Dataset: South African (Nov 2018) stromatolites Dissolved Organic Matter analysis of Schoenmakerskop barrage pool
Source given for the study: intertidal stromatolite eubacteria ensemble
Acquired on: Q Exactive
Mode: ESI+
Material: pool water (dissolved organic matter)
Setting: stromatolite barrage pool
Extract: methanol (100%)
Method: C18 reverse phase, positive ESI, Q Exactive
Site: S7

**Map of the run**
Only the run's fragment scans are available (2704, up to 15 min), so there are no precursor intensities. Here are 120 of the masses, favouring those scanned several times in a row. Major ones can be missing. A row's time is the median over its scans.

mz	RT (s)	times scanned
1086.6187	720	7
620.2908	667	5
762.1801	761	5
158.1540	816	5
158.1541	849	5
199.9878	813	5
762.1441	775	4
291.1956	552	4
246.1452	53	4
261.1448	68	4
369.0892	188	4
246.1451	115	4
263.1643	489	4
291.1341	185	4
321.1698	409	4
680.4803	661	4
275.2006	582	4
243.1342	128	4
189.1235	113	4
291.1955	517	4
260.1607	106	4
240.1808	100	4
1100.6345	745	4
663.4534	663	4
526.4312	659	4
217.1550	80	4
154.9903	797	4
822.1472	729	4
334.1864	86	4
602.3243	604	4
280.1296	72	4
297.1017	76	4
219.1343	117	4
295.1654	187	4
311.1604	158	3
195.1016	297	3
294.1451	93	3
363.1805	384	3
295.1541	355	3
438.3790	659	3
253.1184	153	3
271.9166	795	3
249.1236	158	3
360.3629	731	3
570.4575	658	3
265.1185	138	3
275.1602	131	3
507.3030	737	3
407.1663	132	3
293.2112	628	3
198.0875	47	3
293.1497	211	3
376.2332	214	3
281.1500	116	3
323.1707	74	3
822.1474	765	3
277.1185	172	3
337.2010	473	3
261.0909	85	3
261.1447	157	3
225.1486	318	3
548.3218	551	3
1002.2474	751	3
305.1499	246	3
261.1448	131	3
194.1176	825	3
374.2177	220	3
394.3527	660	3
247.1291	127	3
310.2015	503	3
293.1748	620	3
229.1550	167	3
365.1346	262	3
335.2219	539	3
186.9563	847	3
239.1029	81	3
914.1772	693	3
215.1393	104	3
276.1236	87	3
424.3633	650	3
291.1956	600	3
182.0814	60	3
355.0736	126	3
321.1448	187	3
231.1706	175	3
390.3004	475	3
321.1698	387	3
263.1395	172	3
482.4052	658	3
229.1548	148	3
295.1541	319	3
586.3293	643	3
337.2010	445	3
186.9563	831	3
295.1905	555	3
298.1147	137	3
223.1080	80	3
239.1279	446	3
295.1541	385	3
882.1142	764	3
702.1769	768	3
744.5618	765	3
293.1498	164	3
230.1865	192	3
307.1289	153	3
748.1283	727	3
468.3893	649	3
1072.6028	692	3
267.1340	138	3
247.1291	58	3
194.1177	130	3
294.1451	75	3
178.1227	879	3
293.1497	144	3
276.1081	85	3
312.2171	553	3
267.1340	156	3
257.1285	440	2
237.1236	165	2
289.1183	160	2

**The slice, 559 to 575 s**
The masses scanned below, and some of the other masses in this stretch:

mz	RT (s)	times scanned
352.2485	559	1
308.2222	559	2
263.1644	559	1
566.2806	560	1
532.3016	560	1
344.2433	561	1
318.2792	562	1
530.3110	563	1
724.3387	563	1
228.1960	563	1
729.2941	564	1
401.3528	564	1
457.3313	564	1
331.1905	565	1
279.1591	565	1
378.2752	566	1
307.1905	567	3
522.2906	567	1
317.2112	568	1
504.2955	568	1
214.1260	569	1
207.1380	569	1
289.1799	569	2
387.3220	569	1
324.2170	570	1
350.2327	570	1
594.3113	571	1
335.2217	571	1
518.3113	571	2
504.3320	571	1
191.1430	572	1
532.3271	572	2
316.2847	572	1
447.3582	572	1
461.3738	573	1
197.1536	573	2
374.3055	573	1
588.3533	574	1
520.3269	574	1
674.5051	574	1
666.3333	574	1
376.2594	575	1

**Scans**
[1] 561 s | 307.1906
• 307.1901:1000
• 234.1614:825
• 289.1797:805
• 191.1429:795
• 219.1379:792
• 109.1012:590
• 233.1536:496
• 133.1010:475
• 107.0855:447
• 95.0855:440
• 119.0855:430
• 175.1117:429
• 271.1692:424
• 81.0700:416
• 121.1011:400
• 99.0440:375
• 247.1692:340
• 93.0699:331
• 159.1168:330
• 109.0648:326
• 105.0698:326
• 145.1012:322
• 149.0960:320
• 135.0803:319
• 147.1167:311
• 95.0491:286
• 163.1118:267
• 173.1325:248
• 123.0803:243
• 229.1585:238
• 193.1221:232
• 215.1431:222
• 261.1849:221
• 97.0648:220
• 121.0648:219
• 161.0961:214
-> Ion formula C18H27O4+; adduct and structure open.
Peak formulas, by exact mass:
- 307.1901: precursor
- 289.1797: C18H25O3+
- 271.1692: C18H23O2+
- 261.1849: C17H25O2+
- 247.1692: C16H23O2+
- 234.1614: C15H22O2+•
- 233.1536: C15H21O2+
- 229.1585: C16H21O+
- 219.1379: C14H19O2+
- 215.1431: C15H19O+
- 193.1221: C12H17O2+
- 191.1429: C13H19O+
- 175.1117: C12H15O+
- 173.1325: C13H17+
- 163.1118: C11H15O+
- 161.0961: C11H13O+
- 159.1168: C12H15+
- 149.0960: C10H13O+
- 147.1167: C11H15+
- 145.1012: C11H13+
- 135.0803: C9H11O+
- 133.1010: C10H13+
- 123.0803: C8H11O+
- 121.0648: C8H9O+
- 119.0855: C9H11+
- 109.1012: C8H13+
- 109.0648: C7H9O+
- 107.0855: C8H11+
- 105.0698: C8H9+
- 99.0440: C5H7O2+
- 97.0648: C6H9O+
- 95.0855: C7H11+
- 95.0491: C6H7O+
- 93.0699: C7H9+
- 81.0700: C6H9+

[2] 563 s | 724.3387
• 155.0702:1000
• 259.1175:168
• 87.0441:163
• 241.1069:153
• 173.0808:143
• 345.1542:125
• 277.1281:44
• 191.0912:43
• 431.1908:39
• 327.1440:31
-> Likely formula C32H50O17 ([M+NH4]+, ion C32H54NO17+). Class: Carboxylic acids and derivatives.
Peak formulas, by exact mass:
- 345.1542: C16H25O8+
- 277.1281: C12H21O7+
- 259.1175: C12H19O6+
- 241.1069: C12H17O5+
- 191.0912: C8H15O5+
- 173.0808: C8H13O4+
- 155.0702: C8H11O3+
- 87.0441: C4H7O2+
Ranked candidates for C32H50O17 [M+NH4]+:
- CC(O)CC(=O)OC(C)CC(=O)OC(C)CC(=O)OC(C)CC(=O)OC(C)CC(=O)OC(C)CC(=O)OC(C)CC(=O)OC(C)CC(=O)O (in silico), p=24%
- not listed, p=76%

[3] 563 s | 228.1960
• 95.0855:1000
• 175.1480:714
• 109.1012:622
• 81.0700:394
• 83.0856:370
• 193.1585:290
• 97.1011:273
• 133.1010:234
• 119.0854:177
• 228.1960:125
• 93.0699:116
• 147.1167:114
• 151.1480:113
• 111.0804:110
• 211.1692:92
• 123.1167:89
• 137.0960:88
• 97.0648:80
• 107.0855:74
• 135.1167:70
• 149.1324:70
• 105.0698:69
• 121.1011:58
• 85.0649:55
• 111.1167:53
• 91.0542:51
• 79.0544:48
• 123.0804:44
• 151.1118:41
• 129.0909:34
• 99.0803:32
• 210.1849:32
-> Ion formula C13H26NO2+; adduct and structure open. Class: Fatty Acyls.
Peak formulas, by exact mass:
- 228.1960: precursor
- 211.1692: C13H23O2+
- 193.1585: C13H21O+
- 175.1480: C13H19+
- 151.1480: C11H19+
- 151.1118: C10H15O+
- 149.1324: C11H17+
- 147.1167: C11H15+
- 135.1167: C10H15+
- 133.1010: C10H13+
- 123.1167: C9H15+
- 123.0804: C8H11O+
- 119.0854: C9H11+
- 111.1167: C8H15+
- 111.0804: C7H11O+
- 109.1012: C8H13+
- 107.0855: C8H11+
- 105.0698: C8H9+
- 97.1011: C7H13+
- 97.0648: C6H9O+
- 95.0855: C7H11+
- 93.0699: C7H9+
- 91.0542: C7H7+
- 85.0649: C5H9O+
- 83.0856: C6H11+
- 81.0700: C6H9+
- 79.0544: C6H7+

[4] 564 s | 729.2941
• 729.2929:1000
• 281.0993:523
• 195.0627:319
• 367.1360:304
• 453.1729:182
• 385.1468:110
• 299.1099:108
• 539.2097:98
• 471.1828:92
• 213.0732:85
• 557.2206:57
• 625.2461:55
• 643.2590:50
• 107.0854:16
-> Appears at about the same time as scan 2, and the two masses fit one molecule, C32H50O17, as [M+NH4]+ there and [M+Na]+ here. That would make the ion C32H50NaO17+.
Peak formulas, by exact mass:
- 729.2929: precursor
- 643.2590: C30H43O15+
- 625.2461: C28H42NaO14+
- 557.2206: C24H38NaO13+
- 539.2097: C24H36NaO12+
- 471.1828: C20H32NaO11+
- 453.1729: C20H30NaO10+
- 385.1468: C16H26NaO9+
- 367.1360: C16H24NaO8+
- 299.1099: C12H20NaO7+
- 281.0993: C12H18NaO6+
- 213.0732: C8H14NaO5+
- 195.0627: C8H12NaO4+
Ranked candidates for C32H50O17 [M+Na]+:
- CC(O)CC(=O)OC(C)CC(=O)OC(C)CC(=O)OC(C)CC(=O)OC(C)CC(=O)OC(C)CC(=O)OC(C)CC(=O)OC(C)CC(=O)O (in silico), p=21%
- CCC(O)C(=O)OC(CC)C(=O)OC(CC)C(=O)OC(CC)C(=O)OC(CC)C(=O)OC(CC)C(=O)OC(CC)C(=O)OC(CC)C(=O)O, p=7%
- not listed, p=72%

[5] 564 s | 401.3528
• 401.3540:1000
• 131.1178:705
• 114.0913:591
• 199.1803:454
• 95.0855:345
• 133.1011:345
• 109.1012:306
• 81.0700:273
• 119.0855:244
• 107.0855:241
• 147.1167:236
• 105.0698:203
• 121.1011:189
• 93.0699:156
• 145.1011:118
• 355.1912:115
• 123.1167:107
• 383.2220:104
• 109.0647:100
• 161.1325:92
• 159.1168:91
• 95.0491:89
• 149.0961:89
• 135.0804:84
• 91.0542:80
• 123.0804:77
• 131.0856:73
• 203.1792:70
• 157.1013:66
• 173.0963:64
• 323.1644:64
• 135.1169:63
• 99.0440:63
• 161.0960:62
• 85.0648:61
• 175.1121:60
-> Tentative composition C26H45N2O+. Another ion of the same compound would help confirm this.
Peak formulas, by exact mass:
- 401.3540: precursor
- 203.1792: C15H23+
- 199.1803: C11H23N2O+
- 175.1121: C12H15O+
- 173.0963: C12H13O+
- 161.1325: C12H17+
- 161.0960: C11H13O+
- 159.1168: C12H15+
- 157.1013: C12H13+
- 149.0961: C10H13O+
- 147.1167: C11H15+
- 145.1011: C11H13+
- 135.1169: C10H15+
- 135.0804: C9H11O+
- 133.1011: C10H13+
- 131.1178: C6H15N2O+
- 131.0856: C10H11+
- 123.1167: C9H15+
- 123.0804: C8H11O+
- 119.0855: C9H11+
- 114.0913: C6H12NO+
- 109.1012: C8H13+
- 109.0647: C7H9O+
- 107.0855: C8H11+
- 105.0698: C8H9+
- 95.0855: C7H11+
- 95.0491: C6H7O+
- 93.0699: C7H9+
- 91.0542: C7H7+
- 85.0648: C5H9O+
- 81.0700: C6H9+

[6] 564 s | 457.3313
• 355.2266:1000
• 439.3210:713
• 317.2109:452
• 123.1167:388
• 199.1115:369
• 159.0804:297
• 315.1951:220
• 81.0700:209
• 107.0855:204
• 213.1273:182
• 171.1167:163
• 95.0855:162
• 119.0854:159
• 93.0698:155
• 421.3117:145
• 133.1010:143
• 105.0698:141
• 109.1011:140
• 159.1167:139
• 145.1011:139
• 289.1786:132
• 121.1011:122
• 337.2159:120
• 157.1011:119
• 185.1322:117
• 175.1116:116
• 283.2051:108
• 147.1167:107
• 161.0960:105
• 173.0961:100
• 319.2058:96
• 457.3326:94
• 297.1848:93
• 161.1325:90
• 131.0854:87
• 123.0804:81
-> Ion formula C29H45O4+; adduct and structure open.
Peak formulas, by exact mass:
- 457.3326: precursor
- 439.3210: C29H43O3+
- 355.2266: C23H31O3+
- 317.2109: C20H29O3+
- 315.1951: C20H27O3+
- 297.1848: C20H25O2+
- 283.2051: C20H27O+
- 213.1273: C15H17O+
- 199.1115: C14H15O+
- 185.1322: C14H17+
- 175.1116: C12H15O+
- 173.0961: C12H13O+
- 171.1167: C13H15+
- 161.1325: C12H17+
- 161.0960: C11H13O+
- 159.1167: C12H15+
- 159.0804: C11H11O+
- 157.1011: C12H13+
- 147.1167: C11H15+
- 145.1011: C11H13+
- 133.1010: C10H13+
- 131.0854: C10H11+
- 123.1167: C9H15+
- 123.0804: C8H11O+
- 119.0854: C9H11+
- 109.1011: C8H13+
- 107.0855: C8H11+
- 105.0698: C8H9+
- 95.0855: C7H11+
- 93.0698: C7H9+
- 81.0700: C6H9+

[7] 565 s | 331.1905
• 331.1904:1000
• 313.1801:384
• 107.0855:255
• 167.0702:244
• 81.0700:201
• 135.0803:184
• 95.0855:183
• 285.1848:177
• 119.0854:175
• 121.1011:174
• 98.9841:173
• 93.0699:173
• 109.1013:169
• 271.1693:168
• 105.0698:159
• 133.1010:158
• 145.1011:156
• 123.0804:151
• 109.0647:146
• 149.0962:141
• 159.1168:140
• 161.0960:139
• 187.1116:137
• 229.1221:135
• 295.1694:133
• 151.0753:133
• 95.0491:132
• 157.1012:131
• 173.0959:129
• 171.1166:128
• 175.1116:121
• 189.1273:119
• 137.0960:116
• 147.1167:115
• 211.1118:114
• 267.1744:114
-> Ion formula C20H27O4+; adduct and structure open.
Peak formulas, by exact mass:
- 331.1904: precursor
- 313.1801: C20H25O3+
- 295.1694: C20H23O2+
- 285.1848: C19H25O2+
- 271.1693: C18H23O2+
- 267.1744: C19H23O+
- 229.1221: C15H17O2+
- 211.1118: C15H15O+
- 189.1273: C13H17O+
- 187.1116: C13H15O+
- 175.1116: C12H15O+
- 173.0959: C12H13O+
- 171.1166: C13H15+
- 167.0702: C9H11O3+
- 161.0960: C11H13O+
- 159.1168: C12H15+
- 157.1012: C12H13+
- 151.0753: C9H11O2+
- 149.0962: C10H13O+
- 147.1167: C11H15+
- 145.1011: C11H13+
- 137.0960: C9H13O+
- 135.0803: C9H11O+
- 133.1010: C10H13+
- 123.0804: C8H11O+
- 119.0854: C9H11+
- 109.1013: C8H13+
- 109.0647: C7H9O+
- 107.0855: C8H11+
- 105.0698: C8H9+
- 95.0855: C7H11+
- 95.0491: C6H7O+
- 93.0699: C7H9+
- 81.0700: C6H9+

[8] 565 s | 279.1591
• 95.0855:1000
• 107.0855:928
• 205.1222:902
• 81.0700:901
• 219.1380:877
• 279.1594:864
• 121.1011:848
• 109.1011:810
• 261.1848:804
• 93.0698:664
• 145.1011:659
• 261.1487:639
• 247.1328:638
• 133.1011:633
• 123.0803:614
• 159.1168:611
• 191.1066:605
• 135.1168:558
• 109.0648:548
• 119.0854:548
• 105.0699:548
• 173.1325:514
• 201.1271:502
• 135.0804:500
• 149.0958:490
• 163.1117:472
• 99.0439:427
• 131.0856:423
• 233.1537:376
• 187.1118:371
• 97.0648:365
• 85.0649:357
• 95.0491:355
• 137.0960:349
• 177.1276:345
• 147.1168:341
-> Likely formula C16H22O4 ([M+H]+, ion C16H23O4+).
Peak formulas, by exact mass:
- 279.1594: precursor
- 261.1487: C16H21O3+
- 247.1328: C15H19O3+
- 233.1537: C15H21O2+
- 219.1380: C14H19O2+
- 205.1222: C13H17O2+
- 201.1271: C14H17O+
- 191.1066: C12H15O2+
- 187.1118: C13H15O+
- 177.1276: C12H17O+
- 173.1325: C13H17+
- 163.1117: C11H15O+
- 159.1168: C12H15+
- 149.0958: C10H13O+
- 147.1168: C11H15+
- 145.1011: C11H13+
- 137.0960: C9H13O+
- 135.1168: C10H15+
- 135.0804: C9H11O+
- 133.1011: C10H13+
- 131.0856: C10H11+
- 123.0803: C8H11O+
- 119.0854: C9H11+
- 109.1011: C8H13+
- 109.0648: C7H9O+
- 107.0855: C8H11+
- 105.0699: C8H9+
- 99.0439: C5H7O2+
- 97.0648: C6H9O+
- 95.0855: C7H11+
- 95.0491: C6H7O+
- 93.0698: C7H9+
- 85.0649: C5H9O+
- 81.0700: C6H9+
Ranked candidates for C16H22O4 [M+H]+:
- COC12CC(C)=CCCC(C)C(=O)CC1=C(C)C(=O)O2, p=7%
- COC1C2=C(C)C(=O)OC2(O)C=C2CCCC(C)C21C, p=3%
- not listed, p=90%

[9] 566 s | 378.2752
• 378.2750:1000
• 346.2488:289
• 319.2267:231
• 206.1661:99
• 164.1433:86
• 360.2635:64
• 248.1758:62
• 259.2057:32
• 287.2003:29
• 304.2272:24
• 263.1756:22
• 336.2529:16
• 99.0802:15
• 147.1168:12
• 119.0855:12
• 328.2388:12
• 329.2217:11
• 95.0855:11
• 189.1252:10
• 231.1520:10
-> Likely formula C21H35N3O3 ([M+H]+, ion C21H36N3O3+).
Peak formulas, by exact mass:
- 378.2750: precursor
- 360.2635: C21H34N3O2+
- 346.2488: C20H32N3O2+
- 336.2529: C20H34NO3+
- 328.2388: C20H30N3O+
- 319.2267: C20H31O3+
- 304.2272: C19H30NO2+
- 287.2003: C19H27O2+
- 263.1756: C15H23N2O2+
- 259.2057: C18H27O+
- 248.1758: C14H22N3O+
- 206.1661: C14H22O+•
- 164.1433: C11H18N+
- 147.1168: C11H15+
- 119.0855: C9H11+
- 99.0802: C6H11O+

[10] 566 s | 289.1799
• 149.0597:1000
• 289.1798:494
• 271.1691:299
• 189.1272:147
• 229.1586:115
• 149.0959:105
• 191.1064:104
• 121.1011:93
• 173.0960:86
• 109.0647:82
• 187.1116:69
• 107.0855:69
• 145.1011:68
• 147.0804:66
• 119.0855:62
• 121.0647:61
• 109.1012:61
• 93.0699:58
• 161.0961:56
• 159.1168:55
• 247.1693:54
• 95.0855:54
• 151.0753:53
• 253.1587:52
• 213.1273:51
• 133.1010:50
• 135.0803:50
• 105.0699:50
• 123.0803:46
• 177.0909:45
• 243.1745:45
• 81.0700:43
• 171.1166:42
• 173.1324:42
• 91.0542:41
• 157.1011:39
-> Ion formula C18H25O3+; adduct and structure open.
Peak formulas, by exact mass:
- 289.1798: precursor
- 271.1691: C18H23O2+
- 253.1587: C18H21O+
- 247.1693: C16H23O2+
- 243.1745: C17H23O+
- 229.1586: C16H21O+
- 213.1273: C15H17O+
- 191.1064: C12H15O2+
- 189.1272: C13H17O+
- 187.1116: C13H15O+
- 177.0909: C11H13O2+
- 173.1324: C13H17+
- 173.0960: C12H13O+
- 171.1166: C13H15+
- 161.0961: C11H13O+
- 159.1168: C12H15+
- 151.0753: C9H11O2+
- 149.0959: C10H13O+
- 149.0597: C9H9O2+
- 147.0804: C10H11O+
- 145.1011: C11H13+
- 135.0803: C9H11O+
- 133.1010: C10H13+
- 123.0803: C8H11O+
- 121.0647: C8H9O+
- 119.0855: C9H11+
- 109.1012: C8H13+
- 109.0647: C7H9O+
- 107.0855: C8H11+
- 105.0699: C8H9+
- 95.0855: C7H11+
- 93.0699: C7H9+
- 91.0542: C7H7+
- 81.0700: C6H9+

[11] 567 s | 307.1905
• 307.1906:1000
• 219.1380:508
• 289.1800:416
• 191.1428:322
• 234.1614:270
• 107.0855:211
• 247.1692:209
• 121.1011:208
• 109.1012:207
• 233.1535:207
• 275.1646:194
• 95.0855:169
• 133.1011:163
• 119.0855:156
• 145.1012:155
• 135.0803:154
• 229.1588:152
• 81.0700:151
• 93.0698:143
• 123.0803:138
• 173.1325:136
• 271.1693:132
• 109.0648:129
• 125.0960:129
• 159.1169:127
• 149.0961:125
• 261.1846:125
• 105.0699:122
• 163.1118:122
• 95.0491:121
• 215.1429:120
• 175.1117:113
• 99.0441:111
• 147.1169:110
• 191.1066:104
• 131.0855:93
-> Ion formula C18H27O4+; adduct and structure open.
Peak formulas, by exact mass:
- 307.1906: precursor
- 289.1800: C18H25O3+
- 275.1646: C17H23O3+
- 271.1693: C18H23O2+
- 261.1846: C17H25O2+
- 247.1692: C16H23O2+
- 234.1614: C15H22O2+•
- 233.1535: C15H21O2+
- 229.1588: C16H21O+
- 219.1380: C14H19O2+
- 215.1429: C15H19O+
- 191.1428: C13H19O+
- 191.1066: C12H15O2+
- 175.1117: C12H15O+
- 173.1325: C13H17+
- 163.1118: C11H15O+
- 159.1169: C12H15+
- 149.0961: C10H13O+
- 147.1169: C11H15+
- 145.1012: C11H13+
- 135.0803: C9H11O+
- 133.1011: C10H13+
- 131.0855: C10H11+
- 125.0960: C8H13O+
- 123.0803: C8H11O+
- 119.0855: C9H11+
- 109.1012: C8H13+
- 109.0648: C7H9O+
- 107.0855: C8H11+
- 105.0699: C8H9+
- 99.0441: C5H7O2+
- 95.0855: C7H11+
- 95.0491: C6H7O+
- 93.0698: C7H9+
- 81.0700: C6H9+

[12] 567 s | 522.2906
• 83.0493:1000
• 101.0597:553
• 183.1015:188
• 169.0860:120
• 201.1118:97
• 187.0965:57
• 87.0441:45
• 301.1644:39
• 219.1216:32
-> Likely formula C24H40O11 ([M+NH4]+, ion C24H44NO11+). Class: Carboxylic acids and derivatives.
Peak formulas, by exact mass:
- 201.1118: C10H17O4+
- 187.0965: C9H15O4+
- 183.1015: C10H15O3+
- 169.0860: C9H13O3+
- 101.0597: C5H9O2+
- 87.0441: C4H7O2+
- 83.0493: C5H7O+

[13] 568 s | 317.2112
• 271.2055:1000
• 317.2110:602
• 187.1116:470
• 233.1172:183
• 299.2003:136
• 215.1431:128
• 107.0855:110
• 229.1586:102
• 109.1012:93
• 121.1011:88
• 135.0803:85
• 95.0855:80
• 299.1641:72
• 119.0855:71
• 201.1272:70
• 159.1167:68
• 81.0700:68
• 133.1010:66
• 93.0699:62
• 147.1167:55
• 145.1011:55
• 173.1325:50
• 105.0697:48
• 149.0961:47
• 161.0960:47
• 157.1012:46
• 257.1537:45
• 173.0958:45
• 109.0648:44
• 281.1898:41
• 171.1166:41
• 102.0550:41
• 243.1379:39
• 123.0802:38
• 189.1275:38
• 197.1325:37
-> Ion formula C20H29O3+; adduct and structure open.
Peak formulas, by exact mass:
- 317.2110: precursor
- 299.2003: C20H27O2+
- 281.1898: C20H25O+
- 271.2055: C19H27O+
- 257.1537: C17H21O2+
- 233.1172: C14H17O3+
- 229.1586: C16H21O+
- 215.1431: C15H19O+
- 201.1272: C14H17O+
- 187.1116: C13H15O+
- 173.1325: C13H17+
- 173.0958: C12H13O+
- 171.1166: C13H15+
- 161.0960: C11H13O+
- 159.1167: C12H15+
- 157.1012: C12H13+
- 149.0961: C10H13O+
- 147.1167: C11H15+
- 145.1011: C11H13+
- 135.0803: C9H11O+
- 133.1010: C10H13+
- 119.0855: C9H11+
- 109.1012: C8H13+
- 109.0648: C7H9O+
- 107.0855: C8H11+
- 105.0697: C8H9+
- 95.0855: C7H11+
- 93.0699: C7H9+
- 81.0700: C6H9+

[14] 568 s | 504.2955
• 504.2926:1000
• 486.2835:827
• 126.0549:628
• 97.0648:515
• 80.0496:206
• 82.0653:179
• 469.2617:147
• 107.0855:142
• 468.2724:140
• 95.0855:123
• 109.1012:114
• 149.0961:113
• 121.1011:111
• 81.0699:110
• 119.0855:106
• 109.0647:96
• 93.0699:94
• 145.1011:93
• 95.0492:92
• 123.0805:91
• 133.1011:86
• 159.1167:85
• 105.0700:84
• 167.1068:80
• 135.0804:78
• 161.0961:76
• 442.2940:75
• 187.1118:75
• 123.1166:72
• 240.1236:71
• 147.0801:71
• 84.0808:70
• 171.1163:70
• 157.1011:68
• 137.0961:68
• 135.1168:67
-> Tentative composition C28H42NO7+.
Peak formulas, by exact mass:
- 504.2926: precursor
- 486.2835: C28H40NO6+
- 442.2940: C27H40NO4+
- 240.1236: C12H18NO4+
- 187.1118: C13H15O+
- 171.1163: C13H15+
- 167.1068: C10H15O2+
- 161.0961: C11H13O+
- 159.1167: C12H15+
- 157.1011: C12H13+
- 149.0961: C10H13O+
- 147.0801: C10H11O+
- 145.1011: C11H13+
- 137.0961: C9H13O+
- 135.1168: C10H15+
- 135.0804: C9H11O+
- 133.1011: C10H13+
- 126.0549: C6H8NO2+
- 123.1166: C9H15+
- 123.0805: C8H11O+
- 119.0855: C9H11+
- 109.1012: C8H13+
- 109.0647: C7H9O+
- 107.0855: C8H11+
- 105.0700: C8H9+
- 97.0648: C6H9O+
- 95.0855: C7H11+
- 95.0492: C6H7O+
- 93.0699: C7H9+
- 84.0808: C5H10N+
- 82.0653: C5H8N+
- 81.0699: C6H9+
- 80.0496: C5H6N+

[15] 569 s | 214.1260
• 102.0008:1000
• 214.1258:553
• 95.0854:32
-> Ion formula C11H20NOS+; adduct and structure open.
Peak formulas, by exact mass:
- 214.1258: precursor
- 102.0008: C3H4NOS+

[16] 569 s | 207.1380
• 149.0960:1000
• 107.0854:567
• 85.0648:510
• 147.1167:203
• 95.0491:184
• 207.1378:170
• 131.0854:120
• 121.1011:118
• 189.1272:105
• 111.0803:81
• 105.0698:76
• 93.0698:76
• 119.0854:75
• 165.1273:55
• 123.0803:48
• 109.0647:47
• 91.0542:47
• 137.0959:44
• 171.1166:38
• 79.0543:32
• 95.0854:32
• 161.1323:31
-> Ion formula C13H19O2+; adduct and structure open.
Peak formulas, by exact mass:
- 207.1378: precursor
- 189.1272: C13H17O+
- 165.1273: C11H17O+
- 149.0960: C10H13O+
- 147.1167: C11H15+
- 137.0959: C9H13O+
- 131.0854: C10H11+
- 123.0803: C8H11O+
- 119.0854: C9H11+
- 111.0803: C7H11O+
- 109.0647: C7H9O+
- 107.0854: C8H11+
- 105.0698: C8H9+
- 95.0491: C6H7O+
- 93.0698: C7H9+
- 91.0542: C7H7+
- 85.0648: C5H9O+

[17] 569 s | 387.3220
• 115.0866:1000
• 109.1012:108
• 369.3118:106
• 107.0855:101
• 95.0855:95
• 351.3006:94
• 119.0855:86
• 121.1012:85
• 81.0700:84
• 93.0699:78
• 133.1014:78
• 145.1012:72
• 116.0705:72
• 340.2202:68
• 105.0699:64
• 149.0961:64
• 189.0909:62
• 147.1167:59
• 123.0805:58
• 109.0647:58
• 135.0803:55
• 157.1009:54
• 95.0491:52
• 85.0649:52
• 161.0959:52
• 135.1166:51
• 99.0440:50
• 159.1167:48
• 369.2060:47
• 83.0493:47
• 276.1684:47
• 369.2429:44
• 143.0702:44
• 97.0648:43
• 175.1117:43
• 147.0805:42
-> Tentatively 3-hydroxyhexadecanoyl ornithine, CCCCCCCCCCCCCC(O)CC(=O)NC(CCCN)C(=O)O or a related isomer (C21H42N2O4, [M+H]+). Class: Carboxylic acids and derivatives.
Peak formulas, by exact mass:
- 369.3118: C21H41N2O3+
- 351.3006: C21H39N2O2+
- 189.0909: C12H13O2+
- 175.1117: C12H15O+
- 161.0959: C11H13O+
- 159.1167: C12H15+
- 157.1009: C12H13+
- 149.0961: C10H13O+
- 147.1167: C11H15+
- 147.0805: C10H11O+
- 145.1012: C11H13+
- 143.0702: C7H11O3+
- 135.1166: C10H15+
- 135.0803: C9H11O+
- 133.1014: C10H13+
- 123.0805: C8H11O+
- 119.0855: C9H11+
- 116.0705: C5H10NO2+
- 115.0866: C5H11N2O+
- 109.1012: C8H13+
- 109.0647: C7H9O+
- 107.0855: C8H11+
- 105.0699: C8H9+
- 99.0440: C5H7O2+
- 97.0648: C6H9O+
- 95.0855: C7H11+
- 95.0491: C6H7O+
- 93.0699: C7H9+
- 85.0649: C5H9O+
- 83.0493: C5H7O+
- 81.0700: C6H9+

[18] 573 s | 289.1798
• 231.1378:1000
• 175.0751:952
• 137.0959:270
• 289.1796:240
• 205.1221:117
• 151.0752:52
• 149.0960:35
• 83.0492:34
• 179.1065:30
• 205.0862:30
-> Ion formula C18H25O3+; adduct and structure open.
Peak formulas, by exact mass:
- 289.1796: precursor
- 231.1378: C15H19O2+
- 205.1221: C13H17O2+
- 175.0751: C11H11O2+
- 151.0752: C9H11O2+
- 137.0959: C9H13O+

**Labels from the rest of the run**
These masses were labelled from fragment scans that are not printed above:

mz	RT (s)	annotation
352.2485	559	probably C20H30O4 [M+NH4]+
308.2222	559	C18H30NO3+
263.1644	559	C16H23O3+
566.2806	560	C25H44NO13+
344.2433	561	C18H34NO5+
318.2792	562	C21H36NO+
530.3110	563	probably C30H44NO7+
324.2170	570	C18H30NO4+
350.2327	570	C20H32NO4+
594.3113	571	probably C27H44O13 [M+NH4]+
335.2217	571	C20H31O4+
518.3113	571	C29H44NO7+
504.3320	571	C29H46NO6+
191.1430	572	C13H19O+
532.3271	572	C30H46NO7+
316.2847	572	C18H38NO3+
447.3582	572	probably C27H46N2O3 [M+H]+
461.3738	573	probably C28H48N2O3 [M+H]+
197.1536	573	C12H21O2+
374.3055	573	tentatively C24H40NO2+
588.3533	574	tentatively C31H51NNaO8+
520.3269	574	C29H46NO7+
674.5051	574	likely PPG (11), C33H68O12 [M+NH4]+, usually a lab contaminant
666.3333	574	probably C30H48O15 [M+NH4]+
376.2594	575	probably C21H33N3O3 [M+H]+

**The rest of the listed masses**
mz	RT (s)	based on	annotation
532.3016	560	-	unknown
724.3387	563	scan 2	probably C32H50O17 [M+NH4]+
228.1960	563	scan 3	C13H26NO2+
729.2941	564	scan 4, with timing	probably [M+Na]+ of the molecule that gives 724.3387 (C32H50O17)
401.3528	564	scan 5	tentatively C26H45N2O+
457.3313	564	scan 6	C29H45O4+
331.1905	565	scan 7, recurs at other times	C20H27O4+ (perhaps background, or a peak's tail)
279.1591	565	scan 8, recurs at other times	probably C16H22O4 [M+H]+ (perhaps background, or a peak's tail)
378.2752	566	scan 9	probably C21H35N3O3 [M+H]+
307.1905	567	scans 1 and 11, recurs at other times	C18H27O4+ (perhaps background, or a peak's tail)
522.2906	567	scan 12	probably C24H40O11 [M+NH4]+
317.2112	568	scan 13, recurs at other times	C20H29O3+ (perhaps background, or a peak's tail)
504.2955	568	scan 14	tentatively C28H42NO7+
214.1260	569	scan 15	C11H20NOS+
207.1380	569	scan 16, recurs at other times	C13H19O2+ (perhaps background, or a peak's tail)
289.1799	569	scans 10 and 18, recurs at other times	C18H25O3+ (perhaps background, or a peak's tail)
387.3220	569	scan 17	tentatively 3-hydroxyhexadecanoyl ornithine or an isomer, C21H42N2O4 [M+H]+

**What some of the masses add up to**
- At 563 s, 2 masses probably come from one molecule, C32H50O17: 724.3387 [M+NH4]+ and 729.2941 [M+Na]+.